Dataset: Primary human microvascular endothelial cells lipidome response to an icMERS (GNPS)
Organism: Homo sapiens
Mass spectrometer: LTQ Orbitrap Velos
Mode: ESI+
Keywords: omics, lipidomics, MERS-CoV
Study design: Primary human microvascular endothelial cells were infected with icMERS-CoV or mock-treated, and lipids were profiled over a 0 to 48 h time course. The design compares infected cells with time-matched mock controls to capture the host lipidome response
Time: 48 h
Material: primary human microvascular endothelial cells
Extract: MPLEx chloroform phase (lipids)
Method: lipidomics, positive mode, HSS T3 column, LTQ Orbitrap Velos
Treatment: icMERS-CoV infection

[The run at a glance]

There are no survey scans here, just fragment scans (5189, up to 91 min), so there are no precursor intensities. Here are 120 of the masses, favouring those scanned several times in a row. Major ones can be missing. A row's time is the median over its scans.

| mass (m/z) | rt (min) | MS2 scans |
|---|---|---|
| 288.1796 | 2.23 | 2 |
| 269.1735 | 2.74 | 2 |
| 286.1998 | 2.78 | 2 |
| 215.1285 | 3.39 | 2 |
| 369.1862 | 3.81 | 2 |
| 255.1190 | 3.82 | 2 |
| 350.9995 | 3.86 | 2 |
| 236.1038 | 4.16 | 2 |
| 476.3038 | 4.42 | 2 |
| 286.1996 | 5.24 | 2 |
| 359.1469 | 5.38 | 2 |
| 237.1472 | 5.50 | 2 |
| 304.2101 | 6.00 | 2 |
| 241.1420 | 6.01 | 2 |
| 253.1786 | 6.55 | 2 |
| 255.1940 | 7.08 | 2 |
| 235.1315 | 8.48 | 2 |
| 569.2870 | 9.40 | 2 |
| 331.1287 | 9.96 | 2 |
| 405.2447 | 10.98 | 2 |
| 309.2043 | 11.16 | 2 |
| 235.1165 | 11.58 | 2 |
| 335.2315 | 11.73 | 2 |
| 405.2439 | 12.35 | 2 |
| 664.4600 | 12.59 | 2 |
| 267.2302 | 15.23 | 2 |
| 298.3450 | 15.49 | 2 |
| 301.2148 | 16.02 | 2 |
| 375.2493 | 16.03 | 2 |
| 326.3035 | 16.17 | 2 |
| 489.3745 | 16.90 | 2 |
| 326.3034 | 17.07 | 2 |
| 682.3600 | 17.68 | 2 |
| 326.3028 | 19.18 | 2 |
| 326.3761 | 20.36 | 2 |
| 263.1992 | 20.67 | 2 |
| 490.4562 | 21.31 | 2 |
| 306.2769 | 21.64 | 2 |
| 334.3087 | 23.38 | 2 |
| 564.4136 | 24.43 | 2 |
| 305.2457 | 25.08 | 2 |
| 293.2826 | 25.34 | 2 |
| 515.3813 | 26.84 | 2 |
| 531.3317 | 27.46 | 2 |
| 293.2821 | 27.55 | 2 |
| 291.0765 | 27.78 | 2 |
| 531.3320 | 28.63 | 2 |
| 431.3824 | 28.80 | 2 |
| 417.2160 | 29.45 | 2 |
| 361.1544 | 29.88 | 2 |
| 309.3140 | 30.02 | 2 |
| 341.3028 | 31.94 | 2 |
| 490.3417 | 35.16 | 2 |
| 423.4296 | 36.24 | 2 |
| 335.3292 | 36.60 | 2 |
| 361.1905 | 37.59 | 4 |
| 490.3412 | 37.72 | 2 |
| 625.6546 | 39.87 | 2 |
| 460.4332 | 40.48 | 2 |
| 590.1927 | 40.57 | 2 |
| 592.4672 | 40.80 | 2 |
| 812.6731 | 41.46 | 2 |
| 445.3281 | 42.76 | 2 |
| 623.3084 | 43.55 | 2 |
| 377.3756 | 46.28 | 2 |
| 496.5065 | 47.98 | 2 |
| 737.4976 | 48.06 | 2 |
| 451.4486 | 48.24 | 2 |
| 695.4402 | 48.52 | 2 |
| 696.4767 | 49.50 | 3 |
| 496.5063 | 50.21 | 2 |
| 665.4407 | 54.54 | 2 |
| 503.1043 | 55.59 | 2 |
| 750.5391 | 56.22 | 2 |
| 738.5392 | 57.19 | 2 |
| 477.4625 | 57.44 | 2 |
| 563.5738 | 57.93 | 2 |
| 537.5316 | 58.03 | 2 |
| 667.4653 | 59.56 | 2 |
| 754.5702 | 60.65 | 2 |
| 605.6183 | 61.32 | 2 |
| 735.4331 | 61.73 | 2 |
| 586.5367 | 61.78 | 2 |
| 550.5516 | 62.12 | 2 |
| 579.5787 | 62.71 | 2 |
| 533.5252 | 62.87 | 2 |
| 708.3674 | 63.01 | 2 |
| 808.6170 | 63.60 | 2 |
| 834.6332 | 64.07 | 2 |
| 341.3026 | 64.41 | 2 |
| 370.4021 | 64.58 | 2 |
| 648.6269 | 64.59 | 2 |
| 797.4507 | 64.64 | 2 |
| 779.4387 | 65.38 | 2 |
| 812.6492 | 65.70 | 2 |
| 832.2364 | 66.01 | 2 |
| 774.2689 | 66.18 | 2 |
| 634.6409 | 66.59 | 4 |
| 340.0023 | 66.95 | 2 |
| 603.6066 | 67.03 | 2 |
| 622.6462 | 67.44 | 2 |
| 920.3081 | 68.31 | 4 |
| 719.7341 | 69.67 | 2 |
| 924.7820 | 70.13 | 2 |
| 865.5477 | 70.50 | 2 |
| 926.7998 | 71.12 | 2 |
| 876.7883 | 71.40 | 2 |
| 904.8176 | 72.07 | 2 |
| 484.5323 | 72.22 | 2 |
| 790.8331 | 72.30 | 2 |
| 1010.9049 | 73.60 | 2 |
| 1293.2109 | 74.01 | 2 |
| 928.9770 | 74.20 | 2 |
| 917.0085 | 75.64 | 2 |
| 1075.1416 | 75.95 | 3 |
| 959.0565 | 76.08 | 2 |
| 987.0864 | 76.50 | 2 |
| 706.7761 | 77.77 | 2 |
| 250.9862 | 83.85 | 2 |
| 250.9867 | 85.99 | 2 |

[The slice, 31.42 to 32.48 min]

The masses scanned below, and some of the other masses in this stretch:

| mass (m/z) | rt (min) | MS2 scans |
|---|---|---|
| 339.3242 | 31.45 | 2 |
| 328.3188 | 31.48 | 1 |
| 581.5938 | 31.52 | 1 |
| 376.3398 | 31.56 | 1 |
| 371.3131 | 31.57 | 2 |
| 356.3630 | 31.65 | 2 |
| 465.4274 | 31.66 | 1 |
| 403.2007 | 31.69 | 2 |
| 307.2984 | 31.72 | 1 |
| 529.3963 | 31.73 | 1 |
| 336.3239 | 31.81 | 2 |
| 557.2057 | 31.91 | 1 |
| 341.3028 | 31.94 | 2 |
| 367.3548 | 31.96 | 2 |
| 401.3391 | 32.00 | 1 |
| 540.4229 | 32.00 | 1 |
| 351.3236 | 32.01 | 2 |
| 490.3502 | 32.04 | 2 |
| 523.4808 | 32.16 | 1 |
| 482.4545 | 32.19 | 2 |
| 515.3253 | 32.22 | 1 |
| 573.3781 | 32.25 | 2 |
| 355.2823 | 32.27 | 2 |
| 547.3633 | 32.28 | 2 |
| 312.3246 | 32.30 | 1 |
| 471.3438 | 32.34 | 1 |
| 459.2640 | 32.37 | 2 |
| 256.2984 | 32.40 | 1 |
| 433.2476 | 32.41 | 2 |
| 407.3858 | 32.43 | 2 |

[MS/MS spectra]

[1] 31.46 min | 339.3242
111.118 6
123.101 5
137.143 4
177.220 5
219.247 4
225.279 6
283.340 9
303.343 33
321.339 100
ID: Ion formula probably C22H43O2+. Much of the strong signal is not assigned to this ion.

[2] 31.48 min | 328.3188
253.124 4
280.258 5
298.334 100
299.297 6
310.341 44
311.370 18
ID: Ion formula probably C20H42NO2+. This scan alone may not settle the call.

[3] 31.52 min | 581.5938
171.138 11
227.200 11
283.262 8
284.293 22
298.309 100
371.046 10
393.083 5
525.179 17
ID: Small ions: 171.138 C10H19O2+. Formula candidates: C37H77N2O2+ 0.37.

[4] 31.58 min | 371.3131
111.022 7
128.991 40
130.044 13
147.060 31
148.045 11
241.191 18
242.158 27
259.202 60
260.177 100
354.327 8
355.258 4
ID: Composition C22H43O4+; not identified further. This scan alone may not settle the call. Much of the strong signal is not assigned to this ion.

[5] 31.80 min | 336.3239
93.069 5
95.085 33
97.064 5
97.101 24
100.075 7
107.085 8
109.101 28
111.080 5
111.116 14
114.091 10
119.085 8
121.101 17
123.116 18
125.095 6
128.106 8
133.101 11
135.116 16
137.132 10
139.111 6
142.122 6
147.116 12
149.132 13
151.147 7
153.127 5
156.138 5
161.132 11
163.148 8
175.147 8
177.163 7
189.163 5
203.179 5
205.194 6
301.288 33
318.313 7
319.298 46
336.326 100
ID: A weak lead: FA 22:2 amide, C22H41NO, [M+H]+. Confidence 0.79.
Peaks: 93.069 C7H9+ | 95.085 C7H11+ | 97.064 C6H9O+ | 97.101 C7H13+ | 100.075 C5H10NO+ | 107.085 C8H11+ | 109.101 C8H13+ | 111.080 C7H11O+ | 111.116 C8H15+ | 114.091 C6H12NO+ | 119.085 C9H11+ | 121.101 C9H13+ | 123.116 C9H15+ | 125.095 C8H13O+ | 128.106 C7H14NO+ | 133.101 C10H13+ | 135.116 C10H15+ | 137.132 C10H17+ | 139.111 C9H15O+ | 142.122 C8H16NO+ | 147.116 C11H15+ | 149.132 C11H17+ | 151.147 C11H19+ | 153.127 C10H17O+ | 156.138 C9H18NO+ | 161.132 C12H17+ | 163.148 C12H19+ | 175.147 C13H19+ | 177.163 C13H21+ | 205.194 C15H25+ | 301.288 C22H37+ loss of H2O + NH3 | 318.313 C22H40N+ loss of H2O | 319.298 C22H39O+ loss of NH3 | 336.326 C22H42NO+ (precursor)

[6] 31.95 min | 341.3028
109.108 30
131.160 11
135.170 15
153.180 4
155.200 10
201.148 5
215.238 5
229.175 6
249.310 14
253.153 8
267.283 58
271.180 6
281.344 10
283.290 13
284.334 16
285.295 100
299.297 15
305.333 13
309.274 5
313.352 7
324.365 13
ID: Composition C21H41O3+; not identified further. This scan alone may not settle the call.

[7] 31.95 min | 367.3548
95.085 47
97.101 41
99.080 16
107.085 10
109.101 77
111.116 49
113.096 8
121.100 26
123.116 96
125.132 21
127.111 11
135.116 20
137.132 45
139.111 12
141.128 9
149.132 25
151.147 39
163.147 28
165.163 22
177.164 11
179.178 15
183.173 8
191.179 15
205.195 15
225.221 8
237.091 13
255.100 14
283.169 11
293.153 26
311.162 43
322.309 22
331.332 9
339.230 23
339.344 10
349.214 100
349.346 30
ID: Likely formula C24H46O2 ([M+H]+, ion C24H47O2+). Confidence 0.74.
Peaks: 95.085 C7H11+ | 97.101 C7H13+ | 99.080 C6H11O+ | 107.085 C8H11+ | 109.101 C8H13+ | 111.116 C8H15+ | 113.096 C7H13O+ | 121.100 C9H13+ | 123.116 C9H15+ | 125.132 C9H17+ | 127.111 C8H15O+ | 135.116 C10H15+ | 137.132 C10H17+ | 139.111 C9H15O+ | 141.128 C9H17O+ | 149.132 C11H17+ | 151.147 C11H19+ | 163.147 C12H19+ | 165.163 C12H21+ | 177.164 C13H21+ | 179.178 C13H23+ | 183.173 C12H23O+ | 191.179 C14H23+ | 225.221 C15H29O+ | 349.346 C24H45O+ loss of H2O

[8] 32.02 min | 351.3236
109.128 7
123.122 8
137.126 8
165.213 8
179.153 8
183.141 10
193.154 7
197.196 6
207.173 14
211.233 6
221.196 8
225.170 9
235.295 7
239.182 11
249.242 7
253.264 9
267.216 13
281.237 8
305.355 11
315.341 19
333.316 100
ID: Composition C23H43O2+; not identified further. This scan alone may not settle the call.

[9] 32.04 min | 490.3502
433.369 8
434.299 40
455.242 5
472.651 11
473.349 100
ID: Ion formula probably C29H48NO5+. Confidence 0.57.
Peaks: 434.299 C26H42O5+• | 473.349 C29H47NO4+•

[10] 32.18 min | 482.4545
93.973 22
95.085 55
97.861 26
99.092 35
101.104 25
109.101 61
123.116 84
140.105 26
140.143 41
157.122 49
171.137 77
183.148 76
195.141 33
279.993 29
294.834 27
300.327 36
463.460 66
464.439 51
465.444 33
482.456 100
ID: Ion formula probably C30H60NO3+. This ion alone may not settle the call.

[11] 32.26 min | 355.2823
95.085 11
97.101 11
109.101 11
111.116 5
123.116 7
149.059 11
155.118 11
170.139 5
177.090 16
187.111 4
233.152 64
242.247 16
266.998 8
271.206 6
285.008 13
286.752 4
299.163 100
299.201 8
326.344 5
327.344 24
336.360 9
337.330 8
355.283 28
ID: Small ions: 155.118 C8H15N2O+, 123.116 C9H15+, 111.116 C8H15+, 109.101 C8H13+, 97.101 C7H13+, 95.085 C7H11+.

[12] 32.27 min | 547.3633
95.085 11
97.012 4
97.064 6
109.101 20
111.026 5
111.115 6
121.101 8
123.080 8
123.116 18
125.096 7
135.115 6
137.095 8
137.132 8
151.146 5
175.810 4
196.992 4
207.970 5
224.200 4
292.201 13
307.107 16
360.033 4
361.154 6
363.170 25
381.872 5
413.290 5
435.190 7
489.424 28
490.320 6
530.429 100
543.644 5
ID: Small ions: 137.132 C10H17+, 137.095 C9H13O+, 125.096 C8H13O+, 123.116 C9H15+, 121.101 C9H13+, 109.101 C8H13+, 95.085 C7H11+.

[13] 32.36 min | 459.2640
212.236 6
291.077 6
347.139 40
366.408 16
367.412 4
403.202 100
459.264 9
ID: Ion formula probably C27H40O4P+. Confidence 0.54.
Peaks: 291.077 C15H16O4P+ | 347.139 C19H24O4P+ | 403.202 C23H32O4P+ loss of C4H8 | 459.264 C27H40O4P+ (precursor)

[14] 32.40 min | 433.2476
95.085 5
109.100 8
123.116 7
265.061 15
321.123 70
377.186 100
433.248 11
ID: Likely formula C25H37O4P ([M+H]+, ion C25H38O4P+). Confidence 0.83.
Peaks: 95.085 C7H11+ | 109.100 C8H13+ | 123.116 C9H15+ | 265.061 C13H14O4P+ | 321.123 C17H22O4P+ | 377.186 C21H30O4P+ loss of C4H8 | 433.248 C25H38O4P+ (precursor)

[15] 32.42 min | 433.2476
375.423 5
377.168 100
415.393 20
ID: Ion formula probably C25H38O4P+. This scan alone may not settle the call. Much of the strong signal is not assigned to this ion.

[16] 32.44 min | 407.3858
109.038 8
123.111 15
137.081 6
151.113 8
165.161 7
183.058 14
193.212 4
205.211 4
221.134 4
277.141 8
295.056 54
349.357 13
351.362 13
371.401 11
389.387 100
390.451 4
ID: Composition C27H51O2+; not identified further. This scan alone may not settle the call. Much of the strong signal is not assigned to this ion.

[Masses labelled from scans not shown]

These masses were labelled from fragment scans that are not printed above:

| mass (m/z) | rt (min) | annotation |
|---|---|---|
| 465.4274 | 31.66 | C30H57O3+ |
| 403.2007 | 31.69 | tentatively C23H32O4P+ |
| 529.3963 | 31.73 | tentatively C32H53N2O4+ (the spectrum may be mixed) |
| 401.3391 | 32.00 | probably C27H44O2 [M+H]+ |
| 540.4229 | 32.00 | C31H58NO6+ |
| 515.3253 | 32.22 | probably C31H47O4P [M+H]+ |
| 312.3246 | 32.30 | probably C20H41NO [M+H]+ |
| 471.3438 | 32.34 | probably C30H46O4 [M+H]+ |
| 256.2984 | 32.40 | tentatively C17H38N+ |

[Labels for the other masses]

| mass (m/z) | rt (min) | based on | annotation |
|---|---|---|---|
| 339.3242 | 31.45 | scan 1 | tentatively C22H43O2+ (the spectrum may be mixed) |
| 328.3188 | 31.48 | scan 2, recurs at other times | tentatively C20H42NO2+ (perhaps background, or a peak's tail) |
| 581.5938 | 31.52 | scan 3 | not assigned |
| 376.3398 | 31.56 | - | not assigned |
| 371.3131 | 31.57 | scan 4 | probably C22H43O4+ (the spectrum may be mixed) |
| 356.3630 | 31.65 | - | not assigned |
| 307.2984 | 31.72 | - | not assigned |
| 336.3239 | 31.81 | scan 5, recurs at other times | tentatively FA 22:2 amide, C22H41NO [M+H]+, usually a lab contaminant (perhaps background, or a peak's tail) |
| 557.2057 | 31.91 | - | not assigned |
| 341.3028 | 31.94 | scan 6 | probably C21H41O3+ |
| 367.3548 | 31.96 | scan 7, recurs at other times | probably C24H46O2 [M+H]+ (perhaps background, or a peak's tail) |
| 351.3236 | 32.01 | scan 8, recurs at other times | probably C23H43O2+ (perhaps background, or a peak's tail) |
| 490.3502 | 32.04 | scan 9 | tentatively C29H48NO5+ |
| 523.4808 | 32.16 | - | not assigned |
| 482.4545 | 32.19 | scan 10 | tentatively C30H60NO3+ |
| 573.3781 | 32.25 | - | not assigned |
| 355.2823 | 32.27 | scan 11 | not assigned |
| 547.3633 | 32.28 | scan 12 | not assigned |
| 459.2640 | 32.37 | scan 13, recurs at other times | tentatively C27H40O4P+ (perhaps background, or a peak's tail) |
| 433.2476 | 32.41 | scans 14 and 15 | probably C25H37O4P [M+H]+ |
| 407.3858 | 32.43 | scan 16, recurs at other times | probably C27H51O2+ (the spectrum may be mixed) (perhaps background, or a peak's tail) |